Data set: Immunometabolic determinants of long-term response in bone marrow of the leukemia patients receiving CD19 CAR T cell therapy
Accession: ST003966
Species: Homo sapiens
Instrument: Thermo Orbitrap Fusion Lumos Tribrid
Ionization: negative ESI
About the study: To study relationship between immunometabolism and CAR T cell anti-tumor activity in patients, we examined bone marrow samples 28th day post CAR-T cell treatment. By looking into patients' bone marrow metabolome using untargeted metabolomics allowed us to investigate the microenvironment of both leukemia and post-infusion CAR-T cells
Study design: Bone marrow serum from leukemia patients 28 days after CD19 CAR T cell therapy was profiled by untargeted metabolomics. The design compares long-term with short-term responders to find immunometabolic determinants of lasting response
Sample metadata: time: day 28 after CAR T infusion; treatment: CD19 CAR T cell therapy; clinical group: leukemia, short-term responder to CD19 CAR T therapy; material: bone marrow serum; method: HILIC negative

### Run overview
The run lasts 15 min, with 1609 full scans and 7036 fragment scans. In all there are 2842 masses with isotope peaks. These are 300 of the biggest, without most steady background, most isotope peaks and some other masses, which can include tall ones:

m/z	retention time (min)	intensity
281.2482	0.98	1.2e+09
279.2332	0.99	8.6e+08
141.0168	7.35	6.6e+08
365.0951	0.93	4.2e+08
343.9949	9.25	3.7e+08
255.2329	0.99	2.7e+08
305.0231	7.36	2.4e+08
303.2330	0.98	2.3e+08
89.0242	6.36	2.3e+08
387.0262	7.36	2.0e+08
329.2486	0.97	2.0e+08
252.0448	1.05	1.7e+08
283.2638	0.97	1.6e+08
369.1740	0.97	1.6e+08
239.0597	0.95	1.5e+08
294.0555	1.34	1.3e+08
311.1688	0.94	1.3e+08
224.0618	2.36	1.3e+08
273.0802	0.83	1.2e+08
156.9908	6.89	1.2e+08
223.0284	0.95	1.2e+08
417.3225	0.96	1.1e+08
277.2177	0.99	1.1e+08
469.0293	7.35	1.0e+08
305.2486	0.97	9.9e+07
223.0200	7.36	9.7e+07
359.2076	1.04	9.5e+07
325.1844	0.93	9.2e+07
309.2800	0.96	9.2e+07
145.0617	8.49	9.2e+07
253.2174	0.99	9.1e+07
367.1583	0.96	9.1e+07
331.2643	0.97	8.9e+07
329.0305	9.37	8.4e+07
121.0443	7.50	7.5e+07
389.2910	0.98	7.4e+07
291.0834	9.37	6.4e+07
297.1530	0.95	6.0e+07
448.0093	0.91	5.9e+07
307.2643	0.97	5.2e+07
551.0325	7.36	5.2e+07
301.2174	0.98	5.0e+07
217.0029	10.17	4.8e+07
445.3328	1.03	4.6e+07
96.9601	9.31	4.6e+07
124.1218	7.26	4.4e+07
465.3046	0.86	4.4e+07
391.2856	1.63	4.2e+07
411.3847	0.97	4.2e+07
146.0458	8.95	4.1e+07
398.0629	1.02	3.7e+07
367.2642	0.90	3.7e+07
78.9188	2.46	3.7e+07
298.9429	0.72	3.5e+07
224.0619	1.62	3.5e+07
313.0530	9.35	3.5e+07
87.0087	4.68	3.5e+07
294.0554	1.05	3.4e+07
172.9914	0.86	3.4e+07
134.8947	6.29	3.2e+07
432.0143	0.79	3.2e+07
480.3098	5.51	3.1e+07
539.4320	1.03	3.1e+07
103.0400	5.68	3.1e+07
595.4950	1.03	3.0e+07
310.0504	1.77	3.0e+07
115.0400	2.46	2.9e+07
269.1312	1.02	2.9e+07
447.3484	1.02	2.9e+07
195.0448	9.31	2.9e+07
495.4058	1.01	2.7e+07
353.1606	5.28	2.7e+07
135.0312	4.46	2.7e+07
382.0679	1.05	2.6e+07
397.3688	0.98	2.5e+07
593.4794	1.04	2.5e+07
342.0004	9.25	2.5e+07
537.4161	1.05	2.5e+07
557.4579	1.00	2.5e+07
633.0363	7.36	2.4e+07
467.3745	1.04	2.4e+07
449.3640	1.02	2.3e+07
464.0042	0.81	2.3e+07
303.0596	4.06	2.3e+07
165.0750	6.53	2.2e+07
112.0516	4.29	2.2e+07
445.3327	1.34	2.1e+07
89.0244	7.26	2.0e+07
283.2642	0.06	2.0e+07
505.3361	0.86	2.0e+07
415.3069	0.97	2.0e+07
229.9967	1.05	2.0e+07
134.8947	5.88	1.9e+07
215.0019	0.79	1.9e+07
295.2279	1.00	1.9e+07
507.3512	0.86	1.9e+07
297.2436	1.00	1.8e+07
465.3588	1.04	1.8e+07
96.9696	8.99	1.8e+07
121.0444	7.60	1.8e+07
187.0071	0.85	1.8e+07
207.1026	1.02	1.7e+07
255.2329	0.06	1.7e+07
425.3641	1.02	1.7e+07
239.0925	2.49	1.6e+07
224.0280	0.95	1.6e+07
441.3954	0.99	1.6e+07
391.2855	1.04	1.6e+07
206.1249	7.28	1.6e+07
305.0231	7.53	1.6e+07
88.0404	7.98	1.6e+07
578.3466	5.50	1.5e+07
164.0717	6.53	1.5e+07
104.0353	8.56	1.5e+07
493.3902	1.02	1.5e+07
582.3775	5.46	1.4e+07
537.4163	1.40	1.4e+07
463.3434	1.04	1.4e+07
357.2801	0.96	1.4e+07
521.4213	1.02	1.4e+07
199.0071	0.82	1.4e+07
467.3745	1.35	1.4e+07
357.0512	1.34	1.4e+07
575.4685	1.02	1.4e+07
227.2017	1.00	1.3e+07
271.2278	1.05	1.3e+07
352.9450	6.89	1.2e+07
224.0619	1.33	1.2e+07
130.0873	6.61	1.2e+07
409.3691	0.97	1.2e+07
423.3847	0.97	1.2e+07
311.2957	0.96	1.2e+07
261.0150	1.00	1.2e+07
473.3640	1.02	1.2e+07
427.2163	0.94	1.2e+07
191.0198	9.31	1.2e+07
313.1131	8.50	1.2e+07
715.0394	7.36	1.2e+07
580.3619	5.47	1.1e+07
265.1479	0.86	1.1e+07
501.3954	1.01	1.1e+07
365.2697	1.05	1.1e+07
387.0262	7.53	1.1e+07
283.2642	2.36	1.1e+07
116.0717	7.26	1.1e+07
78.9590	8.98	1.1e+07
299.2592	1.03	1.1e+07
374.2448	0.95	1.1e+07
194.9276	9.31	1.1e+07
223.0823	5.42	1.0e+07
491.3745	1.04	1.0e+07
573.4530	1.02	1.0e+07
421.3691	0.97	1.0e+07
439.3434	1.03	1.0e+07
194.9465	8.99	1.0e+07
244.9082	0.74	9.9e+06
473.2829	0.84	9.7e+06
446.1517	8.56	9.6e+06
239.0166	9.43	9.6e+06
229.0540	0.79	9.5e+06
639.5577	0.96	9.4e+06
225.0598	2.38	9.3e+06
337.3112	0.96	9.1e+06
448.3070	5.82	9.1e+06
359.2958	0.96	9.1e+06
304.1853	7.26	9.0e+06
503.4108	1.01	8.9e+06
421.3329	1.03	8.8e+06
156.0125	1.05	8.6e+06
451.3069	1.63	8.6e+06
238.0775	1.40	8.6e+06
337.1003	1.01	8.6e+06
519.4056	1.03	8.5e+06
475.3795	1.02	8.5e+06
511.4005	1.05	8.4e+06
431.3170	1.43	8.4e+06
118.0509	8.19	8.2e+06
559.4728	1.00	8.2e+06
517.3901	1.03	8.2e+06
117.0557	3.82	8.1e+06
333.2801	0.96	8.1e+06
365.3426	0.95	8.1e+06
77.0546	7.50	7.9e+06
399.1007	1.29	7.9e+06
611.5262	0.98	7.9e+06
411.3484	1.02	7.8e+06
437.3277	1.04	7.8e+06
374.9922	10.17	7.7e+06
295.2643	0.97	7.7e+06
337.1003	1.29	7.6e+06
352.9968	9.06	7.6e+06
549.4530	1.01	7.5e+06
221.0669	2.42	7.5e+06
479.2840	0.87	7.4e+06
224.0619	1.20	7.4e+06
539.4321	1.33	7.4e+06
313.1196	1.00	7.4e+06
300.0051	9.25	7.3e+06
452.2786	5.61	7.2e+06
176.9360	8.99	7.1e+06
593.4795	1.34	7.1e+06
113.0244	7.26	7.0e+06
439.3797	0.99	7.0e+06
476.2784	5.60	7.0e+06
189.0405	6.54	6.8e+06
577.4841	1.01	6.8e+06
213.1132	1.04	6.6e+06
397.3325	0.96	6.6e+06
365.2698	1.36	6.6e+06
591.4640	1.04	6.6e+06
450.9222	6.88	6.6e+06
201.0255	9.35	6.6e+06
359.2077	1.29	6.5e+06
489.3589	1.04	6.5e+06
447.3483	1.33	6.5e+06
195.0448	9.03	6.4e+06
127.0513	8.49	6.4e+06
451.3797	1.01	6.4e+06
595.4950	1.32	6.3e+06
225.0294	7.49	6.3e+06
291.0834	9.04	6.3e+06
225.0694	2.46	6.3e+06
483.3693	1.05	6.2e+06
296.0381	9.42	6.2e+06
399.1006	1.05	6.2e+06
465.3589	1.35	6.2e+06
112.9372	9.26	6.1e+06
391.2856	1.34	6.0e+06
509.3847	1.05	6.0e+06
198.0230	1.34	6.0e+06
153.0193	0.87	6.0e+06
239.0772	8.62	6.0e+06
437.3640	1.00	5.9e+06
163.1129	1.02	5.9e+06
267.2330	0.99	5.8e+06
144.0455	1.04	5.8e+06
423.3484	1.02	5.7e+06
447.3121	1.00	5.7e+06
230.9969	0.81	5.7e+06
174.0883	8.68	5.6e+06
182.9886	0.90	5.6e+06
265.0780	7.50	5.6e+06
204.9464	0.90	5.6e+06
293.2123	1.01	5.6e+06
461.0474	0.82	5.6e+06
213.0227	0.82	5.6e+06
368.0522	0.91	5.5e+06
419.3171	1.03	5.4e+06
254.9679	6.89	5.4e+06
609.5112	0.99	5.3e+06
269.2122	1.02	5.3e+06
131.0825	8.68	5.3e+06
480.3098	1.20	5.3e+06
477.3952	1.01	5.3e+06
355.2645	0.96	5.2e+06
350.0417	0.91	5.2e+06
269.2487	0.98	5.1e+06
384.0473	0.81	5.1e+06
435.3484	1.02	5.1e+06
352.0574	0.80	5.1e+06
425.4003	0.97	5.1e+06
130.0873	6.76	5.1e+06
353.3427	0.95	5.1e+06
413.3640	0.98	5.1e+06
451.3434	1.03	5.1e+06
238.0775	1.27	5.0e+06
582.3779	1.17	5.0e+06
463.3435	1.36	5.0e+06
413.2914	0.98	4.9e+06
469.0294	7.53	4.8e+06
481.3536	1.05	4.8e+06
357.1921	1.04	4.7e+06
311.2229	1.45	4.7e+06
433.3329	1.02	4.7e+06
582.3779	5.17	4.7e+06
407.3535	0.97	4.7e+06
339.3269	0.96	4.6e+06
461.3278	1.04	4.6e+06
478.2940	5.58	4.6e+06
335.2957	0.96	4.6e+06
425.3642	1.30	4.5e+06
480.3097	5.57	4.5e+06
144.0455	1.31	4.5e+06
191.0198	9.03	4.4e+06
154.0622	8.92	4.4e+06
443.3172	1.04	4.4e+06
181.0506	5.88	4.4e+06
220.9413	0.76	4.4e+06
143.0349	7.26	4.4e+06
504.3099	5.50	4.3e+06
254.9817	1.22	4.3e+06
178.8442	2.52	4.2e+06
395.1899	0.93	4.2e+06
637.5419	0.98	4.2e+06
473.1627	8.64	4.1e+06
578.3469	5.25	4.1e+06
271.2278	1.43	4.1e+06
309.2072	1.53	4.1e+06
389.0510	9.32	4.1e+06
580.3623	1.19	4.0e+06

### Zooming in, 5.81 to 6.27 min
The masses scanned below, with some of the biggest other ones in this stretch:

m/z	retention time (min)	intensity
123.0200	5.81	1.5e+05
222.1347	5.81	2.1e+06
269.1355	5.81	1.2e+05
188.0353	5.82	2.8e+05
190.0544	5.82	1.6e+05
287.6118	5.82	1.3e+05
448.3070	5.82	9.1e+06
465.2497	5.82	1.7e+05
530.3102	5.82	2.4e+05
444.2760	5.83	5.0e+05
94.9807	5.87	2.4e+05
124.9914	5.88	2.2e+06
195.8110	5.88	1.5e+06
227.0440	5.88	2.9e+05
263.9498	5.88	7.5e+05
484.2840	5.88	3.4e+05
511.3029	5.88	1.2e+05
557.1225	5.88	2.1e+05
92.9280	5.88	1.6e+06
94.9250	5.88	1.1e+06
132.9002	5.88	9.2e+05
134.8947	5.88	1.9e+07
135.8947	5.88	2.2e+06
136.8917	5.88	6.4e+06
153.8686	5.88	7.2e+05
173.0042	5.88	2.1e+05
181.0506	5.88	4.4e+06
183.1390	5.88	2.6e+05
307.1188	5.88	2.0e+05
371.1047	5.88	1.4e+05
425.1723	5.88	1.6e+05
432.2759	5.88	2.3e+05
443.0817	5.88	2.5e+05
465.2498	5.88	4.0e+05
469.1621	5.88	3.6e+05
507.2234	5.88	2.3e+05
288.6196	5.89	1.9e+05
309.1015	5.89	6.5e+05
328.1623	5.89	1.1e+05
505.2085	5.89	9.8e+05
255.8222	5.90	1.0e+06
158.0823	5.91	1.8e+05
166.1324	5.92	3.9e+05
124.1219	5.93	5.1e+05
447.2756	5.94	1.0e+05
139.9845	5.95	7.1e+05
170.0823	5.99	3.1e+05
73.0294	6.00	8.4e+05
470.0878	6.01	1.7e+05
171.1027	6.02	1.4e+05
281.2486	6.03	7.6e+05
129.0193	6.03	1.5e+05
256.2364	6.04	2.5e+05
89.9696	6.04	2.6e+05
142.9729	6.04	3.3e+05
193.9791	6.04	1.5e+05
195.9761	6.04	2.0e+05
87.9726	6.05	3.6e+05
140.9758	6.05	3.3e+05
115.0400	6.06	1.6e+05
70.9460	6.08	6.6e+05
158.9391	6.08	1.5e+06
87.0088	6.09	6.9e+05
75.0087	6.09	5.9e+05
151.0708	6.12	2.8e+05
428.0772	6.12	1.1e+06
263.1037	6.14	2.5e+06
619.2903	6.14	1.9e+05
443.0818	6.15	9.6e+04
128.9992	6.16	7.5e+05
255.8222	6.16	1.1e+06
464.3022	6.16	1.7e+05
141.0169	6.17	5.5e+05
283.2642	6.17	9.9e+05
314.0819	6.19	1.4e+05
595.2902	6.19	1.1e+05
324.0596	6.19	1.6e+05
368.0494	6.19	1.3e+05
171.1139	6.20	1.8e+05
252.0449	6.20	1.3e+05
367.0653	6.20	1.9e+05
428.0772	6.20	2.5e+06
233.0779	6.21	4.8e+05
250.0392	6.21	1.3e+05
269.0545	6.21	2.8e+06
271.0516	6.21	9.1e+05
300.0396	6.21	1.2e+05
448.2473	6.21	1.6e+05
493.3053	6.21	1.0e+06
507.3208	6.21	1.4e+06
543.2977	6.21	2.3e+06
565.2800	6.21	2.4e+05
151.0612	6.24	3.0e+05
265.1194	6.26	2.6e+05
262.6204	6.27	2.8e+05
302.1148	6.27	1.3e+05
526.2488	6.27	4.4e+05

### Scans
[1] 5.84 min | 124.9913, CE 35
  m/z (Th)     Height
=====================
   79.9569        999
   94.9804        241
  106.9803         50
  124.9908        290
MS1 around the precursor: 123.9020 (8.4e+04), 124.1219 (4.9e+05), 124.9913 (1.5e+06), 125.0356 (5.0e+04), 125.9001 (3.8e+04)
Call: Likely Isethionic acid, O=S(=O)(O)CCO (C2H6O4S, [M-H]-). Class: Organic sulfonic acids and derivatives.
Peak assignments:
- 124.9908 C2H5O4S- precursor
- 106.9803 C2H3O3S- loss of H2O
- 94.9804 CH3O3S- loss of CH2O
Ranked candidates for C2H6O4S [M-H]-:
- Isethionic acid, O=S(=O)(O)CCO 0.89
- none of these 0.11

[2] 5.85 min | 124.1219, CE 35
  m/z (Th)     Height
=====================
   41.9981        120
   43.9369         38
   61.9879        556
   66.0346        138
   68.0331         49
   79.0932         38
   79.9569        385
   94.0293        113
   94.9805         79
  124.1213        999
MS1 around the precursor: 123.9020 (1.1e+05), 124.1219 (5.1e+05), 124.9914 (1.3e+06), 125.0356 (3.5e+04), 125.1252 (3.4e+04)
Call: No confident match or formula.

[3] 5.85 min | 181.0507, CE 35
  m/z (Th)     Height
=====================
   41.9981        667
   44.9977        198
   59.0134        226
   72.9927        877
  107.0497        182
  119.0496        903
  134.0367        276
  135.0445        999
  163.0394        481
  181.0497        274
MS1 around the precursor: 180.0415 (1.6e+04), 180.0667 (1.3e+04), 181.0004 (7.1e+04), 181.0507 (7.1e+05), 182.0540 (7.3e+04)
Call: C9H10O4, [M-H]-: Hydroxyphenyllactic acid or an isomer (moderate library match). O=C(O)C(O)Cc1ccc(O)cc1 Alternative with the same formula: 4-Hydroxyphenyllactic acid (CC(O)(C(=O)O)c1ccc(O)cc1).
Peak assignments:
- 181.0497 C9H9O4- precursor
- 163.0394 C9H7O3- loss of H2O
- 135.0445 C8H7O2- loss of CH2O2
- 134.0367 C8H6O2-•
- 119.0496 C8H7O- loss of CH2O3
- 107.0497 C7H7O- loss of C2H2O3
- 72.9927 C2HO3- loss of C7H8O
- 44.9977 CHO2- loss of C8H8O2

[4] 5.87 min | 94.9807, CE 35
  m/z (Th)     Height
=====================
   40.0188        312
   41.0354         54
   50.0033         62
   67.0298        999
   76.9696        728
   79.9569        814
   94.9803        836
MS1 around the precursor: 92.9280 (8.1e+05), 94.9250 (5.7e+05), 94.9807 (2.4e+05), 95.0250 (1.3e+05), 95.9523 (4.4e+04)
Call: Likely inorganic or metal-containing ion. The spectrum may be mixed.

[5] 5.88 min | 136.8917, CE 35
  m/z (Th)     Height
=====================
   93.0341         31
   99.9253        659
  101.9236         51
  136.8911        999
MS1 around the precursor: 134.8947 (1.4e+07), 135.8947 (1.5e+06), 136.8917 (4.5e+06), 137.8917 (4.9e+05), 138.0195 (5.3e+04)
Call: Likely inorganic or metal-containing ion.

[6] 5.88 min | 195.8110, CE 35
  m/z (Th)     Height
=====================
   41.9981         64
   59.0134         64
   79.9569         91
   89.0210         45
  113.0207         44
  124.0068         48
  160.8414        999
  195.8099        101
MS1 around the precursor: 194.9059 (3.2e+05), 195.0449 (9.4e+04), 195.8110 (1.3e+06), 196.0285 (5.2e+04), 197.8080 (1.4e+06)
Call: Likely inorganic or metal-containing ion. This scan alone may not settle the call.

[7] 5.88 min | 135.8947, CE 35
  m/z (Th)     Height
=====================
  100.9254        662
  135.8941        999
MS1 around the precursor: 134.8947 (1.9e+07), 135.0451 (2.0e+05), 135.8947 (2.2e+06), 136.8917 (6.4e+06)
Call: Likely inorganic or metal-containing ion.

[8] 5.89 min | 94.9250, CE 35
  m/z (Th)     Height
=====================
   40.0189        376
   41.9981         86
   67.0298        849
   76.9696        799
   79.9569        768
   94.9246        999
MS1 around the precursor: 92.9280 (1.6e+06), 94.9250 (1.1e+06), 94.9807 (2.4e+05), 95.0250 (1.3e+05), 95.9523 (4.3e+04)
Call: Likely inorganic or metal-containing ion.

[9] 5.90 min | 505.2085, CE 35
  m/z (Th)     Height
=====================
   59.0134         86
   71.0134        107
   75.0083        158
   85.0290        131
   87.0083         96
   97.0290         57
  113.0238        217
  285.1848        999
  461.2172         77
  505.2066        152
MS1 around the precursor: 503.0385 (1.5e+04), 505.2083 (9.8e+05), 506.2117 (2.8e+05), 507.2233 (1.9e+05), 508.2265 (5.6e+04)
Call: C26H33O10-; most likely C26H34O10 as [M-H]-. No structure assigned.
Peak assignments:
- 505.2066 C26H33O10- precursor
- 461.2172 C25H33O8- loss of CO2
- 285.1848 C19H25O2-
- 113.0238 C5H5O3-
- 97.0290 C5H5O2-
- 87.0083 C3H3O3-
- 85.0290 C4H5O2-
- 75.0083 C2H3O3-
- 71.0134 C3H3O2-
- 59.0134 C2H3O2-

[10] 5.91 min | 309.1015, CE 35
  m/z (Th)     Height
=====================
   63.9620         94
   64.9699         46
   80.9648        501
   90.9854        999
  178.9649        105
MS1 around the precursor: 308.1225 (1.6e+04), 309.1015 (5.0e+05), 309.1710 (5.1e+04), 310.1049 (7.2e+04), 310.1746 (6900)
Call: C12H21O7S-; most likely C12H22O7S as [M-H]-. No structure assigned. Class: Fatty Acyls.
Peak assignments:
- 178.9649 C4H3O6S- loss of C8H18O
- 90.9854 C2H3O2S-
- 80.9648 HO3S-
- 64.9699 HO2S-
Ranked candidates for C12H22O7S [M-H]-:
- 4-(2-ethylhexoxy)-4-oxo-2-sulfobutanoic acid, CCCCC(CC)COC(=O)CC(C(=O)O)S(=O)(=O)O 0.16
- 4-(2-ethylhexoxy)-4-oxo-3-sulfobutanoic acid, CCCCC(CC)COC(=O)C(CC(=O)O)S(=O)(=O)O 0.12
- 4-octoxy-4-oxo-3-sulfobutanoic acid, CCCCCCCCOC(=O)C(CC(=O)O)S(=O)(=O)O 0.08
- 4-octan-2-yloxy-4-oxo-3-sulfobutanoic acid, CCCCCCC(C)OC(=O)C(CC(=O)O)S(=O)(=O)O 0.05
- none of these 0.59

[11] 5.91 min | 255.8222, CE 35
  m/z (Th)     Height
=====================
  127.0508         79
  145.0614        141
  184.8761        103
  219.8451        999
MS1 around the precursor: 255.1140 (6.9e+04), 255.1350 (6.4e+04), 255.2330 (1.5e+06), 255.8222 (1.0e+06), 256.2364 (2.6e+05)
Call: Likely inorganic or metal-containing ion. This scan alone may not settle the call. The spectrum may be mixed.

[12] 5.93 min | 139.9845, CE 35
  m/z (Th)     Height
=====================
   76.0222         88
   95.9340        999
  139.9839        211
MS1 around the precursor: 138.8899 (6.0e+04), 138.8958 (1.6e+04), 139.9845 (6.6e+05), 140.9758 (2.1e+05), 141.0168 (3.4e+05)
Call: C2H6NO2S2-; most likely C2H7NO2S2 as [M-H]-. No structure assigned.
Peak assignments:
- 139.9839 C2H6NO2S2- precursor
- 76.0222 C2H6NS- loss of O2S
Ranked candidates for C2H7NO2S2 [M-H]-:
- Thiotaurine, NCCS(=O)(O)=S 0.22
- [hydroxysulfonothioyl(methyl)amino]methane, CN(C)S(=O)(O)=S 0.06
- none of these 0.72

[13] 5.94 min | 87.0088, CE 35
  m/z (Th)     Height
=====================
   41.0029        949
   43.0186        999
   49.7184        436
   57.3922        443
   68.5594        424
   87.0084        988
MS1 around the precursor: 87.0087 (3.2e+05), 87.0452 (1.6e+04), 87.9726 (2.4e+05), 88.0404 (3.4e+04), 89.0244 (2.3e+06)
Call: The ion is C3H3O3-.
Peak assignments:
- 87.0084 C3H3O3- precursor
- 43.0186 C2H3O- loss of CO2
- 41.0029 C2HO- loss of CH2O2

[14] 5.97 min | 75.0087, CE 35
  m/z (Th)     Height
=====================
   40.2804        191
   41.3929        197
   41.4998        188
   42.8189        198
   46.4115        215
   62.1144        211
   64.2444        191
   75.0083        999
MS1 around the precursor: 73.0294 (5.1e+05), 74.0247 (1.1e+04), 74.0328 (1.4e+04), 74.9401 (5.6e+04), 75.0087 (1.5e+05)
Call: The ion is C2H3O3-. This scan alone may not settle the call. Some main peaks are unassigned, so the spectrum may be mixed.

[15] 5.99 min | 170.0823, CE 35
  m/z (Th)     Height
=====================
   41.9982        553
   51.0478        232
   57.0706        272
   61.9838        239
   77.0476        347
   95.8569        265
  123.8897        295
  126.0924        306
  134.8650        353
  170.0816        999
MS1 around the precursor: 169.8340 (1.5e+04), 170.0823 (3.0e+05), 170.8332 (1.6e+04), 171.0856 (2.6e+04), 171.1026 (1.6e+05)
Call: Best ion formula, uncertain: C8H12NO3-.

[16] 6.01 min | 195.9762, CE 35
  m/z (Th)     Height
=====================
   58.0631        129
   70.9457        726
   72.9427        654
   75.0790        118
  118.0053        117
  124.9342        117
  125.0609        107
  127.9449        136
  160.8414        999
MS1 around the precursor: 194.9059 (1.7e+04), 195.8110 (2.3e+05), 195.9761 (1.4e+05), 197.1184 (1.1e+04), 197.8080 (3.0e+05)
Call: Likely inorganic or metal-containing ion. The spectrum may be mixed.

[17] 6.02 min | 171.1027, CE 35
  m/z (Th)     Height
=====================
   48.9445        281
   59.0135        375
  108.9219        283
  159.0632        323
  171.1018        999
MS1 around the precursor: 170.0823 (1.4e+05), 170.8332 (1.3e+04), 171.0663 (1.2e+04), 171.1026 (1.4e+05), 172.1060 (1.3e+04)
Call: The ion is C9H15O3-.

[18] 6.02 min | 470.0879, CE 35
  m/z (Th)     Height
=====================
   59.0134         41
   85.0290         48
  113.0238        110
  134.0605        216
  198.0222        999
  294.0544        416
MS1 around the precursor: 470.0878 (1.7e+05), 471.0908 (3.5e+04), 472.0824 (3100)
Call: C18H20N3O10S-; most likely C18H21N3O10S as [M-H]-. No structure assigned. Class: Organooxygen compounds.
Peak assignments:
- 294.0544 C12H12N3O4S- loss of C6H8O6
- 198.0222 C8H8NO3S-
- 134.0605 C8H8NO-
- 113.0238 C5H5O3-
- 85.0290 C4H5O2-
- 59.0134 C2H3O2-
Ranked candidates for C18H21N3O10S [M-H]-:
- CC(=O)Nc1ccc(S(=O)(=O)N(c2cc(C)on2)C2OC(C(=O)O)C(O)C(O)C2O)cc1 (in silico) 0.12
- none of these 0.88

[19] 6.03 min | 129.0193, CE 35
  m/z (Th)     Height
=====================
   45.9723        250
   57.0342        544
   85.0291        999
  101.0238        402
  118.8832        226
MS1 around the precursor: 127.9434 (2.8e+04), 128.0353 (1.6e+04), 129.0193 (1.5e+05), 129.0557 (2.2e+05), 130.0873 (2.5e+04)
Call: C5H5O4-; most likely C5H6O4 as [M-H]-. No structure assigned.
Peak assignments:
- 101.0238 C4H5O3- loss of CO
- 85.0291 C4H5O2- loss of CO2
- 57.0342 C3H5O- loss of C2O3
Ranked candidates for C5H6O4 [M-H]-:
- Acetylpyruvic acid, CC(=O)CC(=O)C(=O)O 0.38
- 2,5-dioxopentanoic acid, O=CCCC(=O)C(=O)O 0.13
- none of these 0.49

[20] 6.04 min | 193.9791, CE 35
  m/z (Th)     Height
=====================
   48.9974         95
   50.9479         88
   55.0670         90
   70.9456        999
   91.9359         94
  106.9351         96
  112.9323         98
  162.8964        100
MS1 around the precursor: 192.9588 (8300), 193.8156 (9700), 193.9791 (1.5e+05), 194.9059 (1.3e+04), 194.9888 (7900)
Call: Likely inorganic or metal-containing ion.

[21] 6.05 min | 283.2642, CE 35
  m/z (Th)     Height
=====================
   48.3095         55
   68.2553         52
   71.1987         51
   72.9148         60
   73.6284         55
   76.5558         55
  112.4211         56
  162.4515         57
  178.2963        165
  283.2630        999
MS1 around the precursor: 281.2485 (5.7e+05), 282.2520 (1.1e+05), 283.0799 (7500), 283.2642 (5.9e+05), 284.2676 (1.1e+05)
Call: Best ion formula, uncertain: C18H35O2-. This scan alone may not settle the call.

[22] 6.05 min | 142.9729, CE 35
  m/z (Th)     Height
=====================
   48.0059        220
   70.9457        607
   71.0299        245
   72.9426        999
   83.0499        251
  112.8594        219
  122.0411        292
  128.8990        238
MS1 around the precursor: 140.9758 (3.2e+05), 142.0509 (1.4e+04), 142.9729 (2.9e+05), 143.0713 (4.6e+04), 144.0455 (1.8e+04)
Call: Likely inorganic or metal-containing ion.

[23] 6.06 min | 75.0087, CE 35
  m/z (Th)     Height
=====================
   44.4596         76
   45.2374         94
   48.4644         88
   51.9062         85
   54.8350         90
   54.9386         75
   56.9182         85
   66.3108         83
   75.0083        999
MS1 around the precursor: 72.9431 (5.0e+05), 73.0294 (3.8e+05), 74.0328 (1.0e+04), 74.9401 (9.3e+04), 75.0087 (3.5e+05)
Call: Best ion formula, uncertain: C2H3O3-.

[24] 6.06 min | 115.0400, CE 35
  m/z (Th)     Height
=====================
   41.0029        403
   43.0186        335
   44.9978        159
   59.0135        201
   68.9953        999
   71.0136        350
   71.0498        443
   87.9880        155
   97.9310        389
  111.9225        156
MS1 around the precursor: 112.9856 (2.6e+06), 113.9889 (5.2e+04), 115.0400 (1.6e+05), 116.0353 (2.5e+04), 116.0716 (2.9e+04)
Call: The ion is C5H7O3-.
Peak assignments:
- 71.0498 C4H7O- loss of CO2
- 71.0136 C3H3O2- loss of C2H4O
- 59.0135 C2H3O2- loss of C3H4O
- 44.9978 CHO2- loss of C4H6O
- 43.0186 C2H3O- loss of C3H4O2
- 41.0029 C2HO- loss of C3H6O2

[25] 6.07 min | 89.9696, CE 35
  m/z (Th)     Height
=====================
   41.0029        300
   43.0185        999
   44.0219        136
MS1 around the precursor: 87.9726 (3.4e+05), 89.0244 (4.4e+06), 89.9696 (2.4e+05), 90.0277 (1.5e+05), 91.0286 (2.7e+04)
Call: Not annotated.

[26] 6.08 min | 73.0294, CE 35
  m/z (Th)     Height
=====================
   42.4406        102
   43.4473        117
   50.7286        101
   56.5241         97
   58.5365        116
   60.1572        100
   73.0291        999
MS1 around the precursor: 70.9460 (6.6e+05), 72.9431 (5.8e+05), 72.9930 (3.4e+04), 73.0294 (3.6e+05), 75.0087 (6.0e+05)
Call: Best ion formula, uncertain: C3H5O2-. This scan alone may not settle the call. The spectrum may be mixed.

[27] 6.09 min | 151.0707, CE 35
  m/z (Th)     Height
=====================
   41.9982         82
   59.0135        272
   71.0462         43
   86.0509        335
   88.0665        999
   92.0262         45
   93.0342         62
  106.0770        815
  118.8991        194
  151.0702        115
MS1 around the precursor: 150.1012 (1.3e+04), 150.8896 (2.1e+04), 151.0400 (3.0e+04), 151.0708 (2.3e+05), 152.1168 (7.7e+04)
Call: By mass alone: 59.0135 C2H3O2-.

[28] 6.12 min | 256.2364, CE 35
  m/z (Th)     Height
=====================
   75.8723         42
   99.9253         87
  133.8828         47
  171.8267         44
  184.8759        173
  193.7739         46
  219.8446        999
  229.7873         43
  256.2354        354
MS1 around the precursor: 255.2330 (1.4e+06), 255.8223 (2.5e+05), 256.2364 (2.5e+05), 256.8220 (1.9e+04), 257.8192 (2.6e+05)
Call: Best ion formula, uncertain: C16H31O2-. What was isolated is the M+1 isotope of that ion. The spectrum may be mixed.

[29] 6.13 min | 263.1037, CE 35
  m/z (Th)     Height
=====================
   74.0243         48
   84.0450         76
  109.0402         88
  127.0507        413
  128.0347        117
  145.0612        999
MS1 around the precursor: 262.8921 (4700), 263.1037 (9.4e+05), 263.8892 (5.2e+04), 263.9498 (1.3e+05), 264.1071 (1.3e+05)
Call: [M-H]-, C13H16N2O4, N=C(O)CCC(N=C(O)Cc1ccccc1)C(=O)O, Phenylacetylglutamine [level 2].
Peak assignments:
- 145.0612 C5H9N2O3- loss of C8H6O
- 128.0347 C5H6NO3- from *C(CCC(=N)O)C(=O)O
- 127.0507 C5H7N2O2- loss of C8H8O2
- 109.0402 C5H5N2O- loss of C8H10O3
- 84.0450 C4H6NO- loss of C9H9NO3
- 74.0243 C2H4NO2- glycinate

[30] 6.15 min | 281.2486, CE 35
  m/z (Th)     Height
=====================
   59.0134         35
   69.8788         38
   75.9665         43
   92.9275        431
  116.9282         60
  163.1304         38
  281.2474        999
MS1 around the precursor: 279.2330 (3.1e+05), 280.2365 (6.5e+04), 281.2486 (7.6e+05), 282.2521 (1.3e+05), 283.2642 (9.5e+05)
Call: Best ion formula, uncertain: C18H33O2-.

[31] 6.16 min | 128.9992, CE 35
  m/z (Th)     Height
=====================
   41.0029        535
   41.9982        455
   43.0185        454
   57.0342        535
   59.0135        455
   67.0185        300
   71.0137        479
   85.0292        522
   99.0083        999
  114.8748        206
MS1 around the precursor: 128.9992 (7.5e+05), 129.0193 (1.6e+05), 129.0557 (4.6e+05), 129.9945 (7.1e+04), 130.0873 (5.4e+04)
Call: By mass alone: 67.0185 C4H3O-, 57.0342 C3H5O-, 43.0185 C2H3O-, 41.0029 C2HO-.

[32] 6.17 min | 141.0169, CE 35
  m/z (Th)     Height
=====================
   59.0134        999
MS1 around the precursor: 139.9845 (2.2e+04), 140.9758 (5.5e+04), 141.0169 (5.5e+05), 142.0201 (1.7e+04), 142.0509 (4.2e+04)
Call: Best ion formula, uncertain: C4H6NaO4-. This ion alone may not settle the call.
Peak assignments:
- 59.0134 C2H3O2- loss of C2H3NaO2

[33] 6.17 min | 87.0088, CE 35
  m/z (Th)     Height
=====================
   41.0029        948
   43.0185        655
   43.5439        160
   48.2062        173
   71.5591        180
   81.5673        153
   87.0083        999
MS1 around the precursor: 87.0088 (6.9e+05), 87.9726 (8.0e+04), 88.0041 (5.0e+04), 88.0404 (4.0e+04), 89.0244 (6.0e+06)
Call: The ion is C3H3O3-.
Peak assignments:
- 87.0083 C3H3O3- precursor
- 43.0185 C2H3O- loss of CO2
- 41.0029 C2HO- loss of CH2O2

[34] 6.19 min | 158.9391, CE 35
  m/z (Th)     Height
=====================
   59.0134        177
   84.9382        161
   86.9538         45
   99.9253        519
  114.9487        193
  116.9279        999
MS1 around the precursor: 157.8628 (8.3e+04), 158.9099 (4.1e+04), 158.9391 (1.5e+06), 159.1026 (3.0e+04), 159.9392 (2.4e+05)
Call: Likely inorganic or metal-containing ion.

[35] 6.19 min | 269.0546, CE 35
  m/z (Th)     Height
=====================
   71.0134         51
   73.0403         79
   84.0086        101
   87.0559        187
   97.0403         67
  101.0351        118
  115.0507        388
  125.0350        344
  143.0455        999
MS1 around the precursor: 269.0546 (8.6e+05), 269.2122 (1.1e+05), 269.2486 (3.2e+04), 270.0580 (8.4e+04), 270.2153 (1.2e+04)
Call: C8H14ClN2O6-; most likely C8H14N2O6 as [M+Cl]-. No structure assigned.
Peak assignments:
- 143.0455 C5H7N2O3- loss of C3H7ClO3
- 125.0350 C5H5N2O2-
- 115.0507 C4H7N2O2- loss of C4H7ClO4
- 101.0351 C3H5N2O2- loss of C5H9ClO4
- 97.0403 C4H5N2O- loss of C4H9ClO5
- 87.0559 C3H7N2O- loss of C5H7ClO5
- 84.0086 C3H2NO2- loss of C5H12ClNO4
- 73.0403 C2H5N2O- loss of C6H9ClO5
- 71.0134 C3H3O2- loss of C5H11ClN2O4
Ranked candidates for C8H14N2O6 [M+Cl]-:
- O=CNCC(=O)NC1OC(CO)C(O)C1O 0.25
- O=CNCC(=O)NC1OCC(O)C(O)C1O (in silico) 0.10
- NC(=O)CN(C=O)C1OC(CO)C(O)C1O 0.06
- none of these 0.59

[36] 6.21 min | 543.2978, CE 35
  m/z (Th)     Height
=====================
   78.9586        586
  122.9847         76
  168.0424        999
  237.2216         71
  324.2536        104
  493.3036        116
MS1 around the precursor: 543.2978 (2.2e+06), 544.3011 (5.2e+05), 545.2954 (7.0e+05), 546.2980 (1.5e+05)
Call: C24H49ClN2O7P-; most likely C24H49N2O7P as [M+Cl]-. No structure assigned. This ion alone may not settle the call.
Peak assignments:
- 324.2536 C19H34NO3-
- 237.2216 C16H29O-

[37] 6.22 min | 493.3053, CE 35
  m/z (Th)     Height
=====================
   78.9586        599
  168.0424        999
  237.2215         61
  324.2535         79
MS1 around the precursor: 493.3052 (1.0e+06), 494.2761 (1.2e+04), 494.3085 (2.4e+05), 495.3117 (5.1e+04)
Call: Candidate ion formulas, none certain: C23H46N2O7P-, score 0.44.

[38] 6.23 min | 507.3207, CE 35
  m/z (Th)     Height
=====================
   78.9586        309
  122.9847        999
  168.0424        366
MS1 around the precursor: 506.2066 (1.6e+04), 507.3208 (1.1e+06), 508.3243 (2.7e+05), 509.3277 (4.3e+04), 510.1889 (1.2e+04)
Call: Elutes with scan 36, and together they fit one molecule, C24H49N2O7P, as [M+Cl]- there and [M-H]- here. [M-H]- of C24H49N2O7P; a weak lead is CCCCCCCCCCCCCCCC(=O)NC(COP(=O)([O-])OCC[N+](C)(C)C)C(=O)O or something close to it.
Peak assignments:
- 168.0424 C4H11NO4P-
- 122.9847 C2H4O4P-
- 78.9586 O3P-
Ranked candidates for C24H49N2O7P [M-H]-:
- CCCCCCCCCCCCCCCC(=O)NC(COP(=O)([O-])OCC[N+](C)(C)C)C(=O)O 0.31
- none of these 0.69

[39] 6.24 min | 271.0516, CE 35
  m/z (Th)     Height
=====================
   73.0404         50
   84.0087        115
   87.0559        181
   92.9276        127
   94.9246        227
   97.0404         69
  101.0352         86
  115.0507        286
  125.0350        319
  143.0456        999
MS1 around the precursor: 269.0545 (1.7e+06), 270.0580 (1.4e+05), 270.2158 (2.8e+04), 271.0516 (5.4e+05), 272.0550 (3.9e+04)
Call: C8H14ClN2O6-; most likely C8H14N2O6 as [M+Cl]-. No structure assigned. What was isolated is the M+2 isotope of that ion.

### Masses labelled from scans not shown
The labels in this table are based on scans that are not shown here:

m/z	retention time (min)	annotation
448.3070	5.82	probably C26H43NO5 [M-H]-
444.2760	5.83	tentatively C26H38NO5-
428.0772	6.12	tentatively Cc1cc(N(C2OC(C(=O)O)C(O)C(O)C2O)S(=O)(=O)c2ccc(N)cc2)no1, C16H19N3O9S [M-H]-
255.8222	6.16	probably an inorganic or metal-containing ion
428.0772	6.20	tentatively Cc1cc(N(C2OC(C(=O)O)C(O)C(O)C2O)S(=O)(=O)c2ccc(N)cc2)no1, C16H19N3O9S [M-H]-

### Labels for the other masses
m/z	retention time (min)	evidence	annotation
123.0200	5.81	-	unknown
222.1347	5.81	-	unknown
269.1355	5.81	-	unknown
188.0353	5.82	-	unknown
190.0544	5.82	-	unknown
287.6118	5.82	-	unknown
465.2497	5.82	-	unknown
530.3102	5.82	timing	probably [M-H+CH3COONa]- of the molecule that gives 448.3070 (C26H43NO5)
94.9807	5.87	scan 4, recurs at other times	probably an inorganic or metal-containing ion (perhaps background, or a peak's tail)
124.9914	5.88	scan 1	likely Isethionic acid, C2H6O4S [M-H]-
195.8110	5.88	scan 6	probably an inorganic or metal-containing ion
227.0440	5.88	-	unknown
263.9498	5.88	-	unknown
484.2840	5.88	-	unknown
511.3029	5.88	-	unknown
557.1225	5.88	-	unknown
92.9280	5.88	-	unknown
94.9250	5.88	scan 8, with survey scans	probably an isotope peak of 92.9280
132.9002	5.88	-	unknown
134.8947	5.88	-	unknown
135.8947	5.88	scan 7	probably an inorganic or metal-containing ion
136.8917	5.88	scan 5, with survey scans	probably an isotope peak of 134.8947
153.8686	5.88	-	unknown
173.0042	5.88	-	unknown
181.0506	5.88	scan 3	tentatively Hydroxyphenyllactic acid or an isomer, C9H10O4 [M-H]-
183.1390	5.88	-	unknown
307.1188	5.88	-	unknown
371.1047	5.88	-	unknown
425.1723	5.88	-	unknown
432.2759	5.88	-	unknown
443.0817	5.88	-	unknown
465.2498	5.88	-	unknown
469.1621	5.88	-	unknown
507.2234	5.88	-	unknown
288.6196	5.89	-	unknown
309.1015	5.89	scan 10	probably C12H22O7S [M-H]-
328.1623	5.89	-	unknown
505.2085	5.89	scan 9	probably C26H34O10 [M-H]-
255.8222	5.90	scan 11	probably an inorganic or metal-containing ion
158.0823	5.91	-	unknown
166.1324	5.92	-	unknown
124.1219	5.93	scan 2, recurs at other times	unknown (perhaps background, or a peak's tail)
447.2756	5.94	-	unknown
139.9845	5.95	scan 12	probably C2H7NO2S2 [M-H]-
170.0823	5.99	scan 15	tentatively C8H12NO3-
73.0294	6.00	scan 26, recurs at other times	tentatively C3H5O2- (the spectrum may be mixed) (perhaps background, or a peak's tail)
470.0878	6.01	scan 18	probably C18H21N3O10S [M-H]-
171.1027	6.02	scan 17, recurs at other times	probably C9H15O3- (perhaps background, or a peak's tail)
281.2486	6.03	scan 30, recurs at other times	tentatively C18H33O2- (perhaps background, or a peak's tail)
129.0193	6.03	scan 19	probably C5H6O4 [M-H]-
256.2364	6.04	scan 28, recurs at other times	perhaps an isotope peak of C16H31O2- (perhaps background, or a peak's tail)
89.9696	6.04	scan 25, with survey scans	probably an isotope peak of 87.9726
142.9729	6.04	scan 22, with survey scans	probably an isotope peak of 140.9758
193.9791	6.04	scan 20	probably an inorganic or metal-containing ion
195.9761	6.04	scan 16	probably an inorganic or metal-containing ion
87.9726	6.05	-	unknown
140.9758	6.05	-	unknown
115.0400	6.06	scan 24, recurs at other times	C5H7O3- (perhaps background, or a peak's tail)
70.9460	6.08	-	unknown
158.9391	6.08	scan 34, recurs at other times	probably an inorganic or metal-containing ion (perhaps background, or a peak's tail)
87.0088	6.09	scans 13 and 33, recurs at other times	C3H3O3- (perhaps background, or a peak's tail)
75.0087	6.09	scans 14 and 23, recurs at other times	probably C2H3O3- (the spectrum may be mixed) (perhaps background, or a peak's tail)
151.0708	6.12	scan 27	unknown
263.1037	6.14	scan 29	putatively Phenylacetylglutamine, C13H16N2O4 [M-H]-
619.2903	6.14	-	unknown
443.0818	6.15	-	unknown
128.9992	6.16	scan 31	unknown
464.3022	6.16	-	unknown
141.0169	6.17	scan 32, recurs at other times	tentatively C4H6NaO4- (perhaps background, or a peak's tail)
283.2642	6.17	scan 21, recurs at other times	tentatively C18H35O2- (perhaps background, or a peak's tail)
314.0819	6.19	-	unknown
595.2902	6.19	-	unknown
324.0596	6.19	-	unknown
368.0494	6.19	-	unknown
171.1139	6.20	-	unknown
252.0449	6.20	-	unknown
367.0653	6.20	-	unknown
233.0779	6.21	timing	probably [M-H]- of the molecule that gives 269.0545 (C8H14N2O6)
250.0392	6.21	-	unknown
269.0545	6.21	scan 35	probably C8H14N2O6 [M+Cl]-
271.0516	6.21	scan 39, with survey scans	probably an isotope peak of 269.0545
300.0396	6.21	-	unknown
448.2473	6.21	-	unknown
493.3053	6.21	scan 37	unknown
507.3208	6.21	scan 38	tentatively CCCCCCCCCCCCCCCC(=O)NC(COP(=O)([O-])OCC[N+](C)(C)C)C(=O)O or an isomer, C24H49N2O7P [M-H]-
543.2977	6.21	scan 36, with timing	probably [M+Cl]- of the molecule that gives 507.3208 (C24H49N2O7P)
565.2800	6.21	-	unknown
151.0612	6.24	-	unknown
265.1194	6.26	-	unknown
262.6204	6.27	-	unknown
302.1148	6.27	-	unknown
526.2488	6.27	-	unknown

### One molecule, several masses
- At 5.82 min, 2 masses probably come from one molecule, C26H43NO5: 448.3070 [M-H]- and 530.3102 [M-H+CH3COONa]-.
- At 6.21 min, 2 masses probably come from one molecule, tentatively CCCCCCCCCCCCCCCC(=O)NC(COP(=O)([O-])OCC[N+](C)(C)C)C(=O)O or an isomer (C24H49N2O7P): 507.3208 [M-H]- and 543.2977 [M+Cl]-.
- At 6.21 min, 2 masses probably come from one molecule, C8H14N2O6: 269.0545 [M+Cl]- and 233.0779 [M-H]-.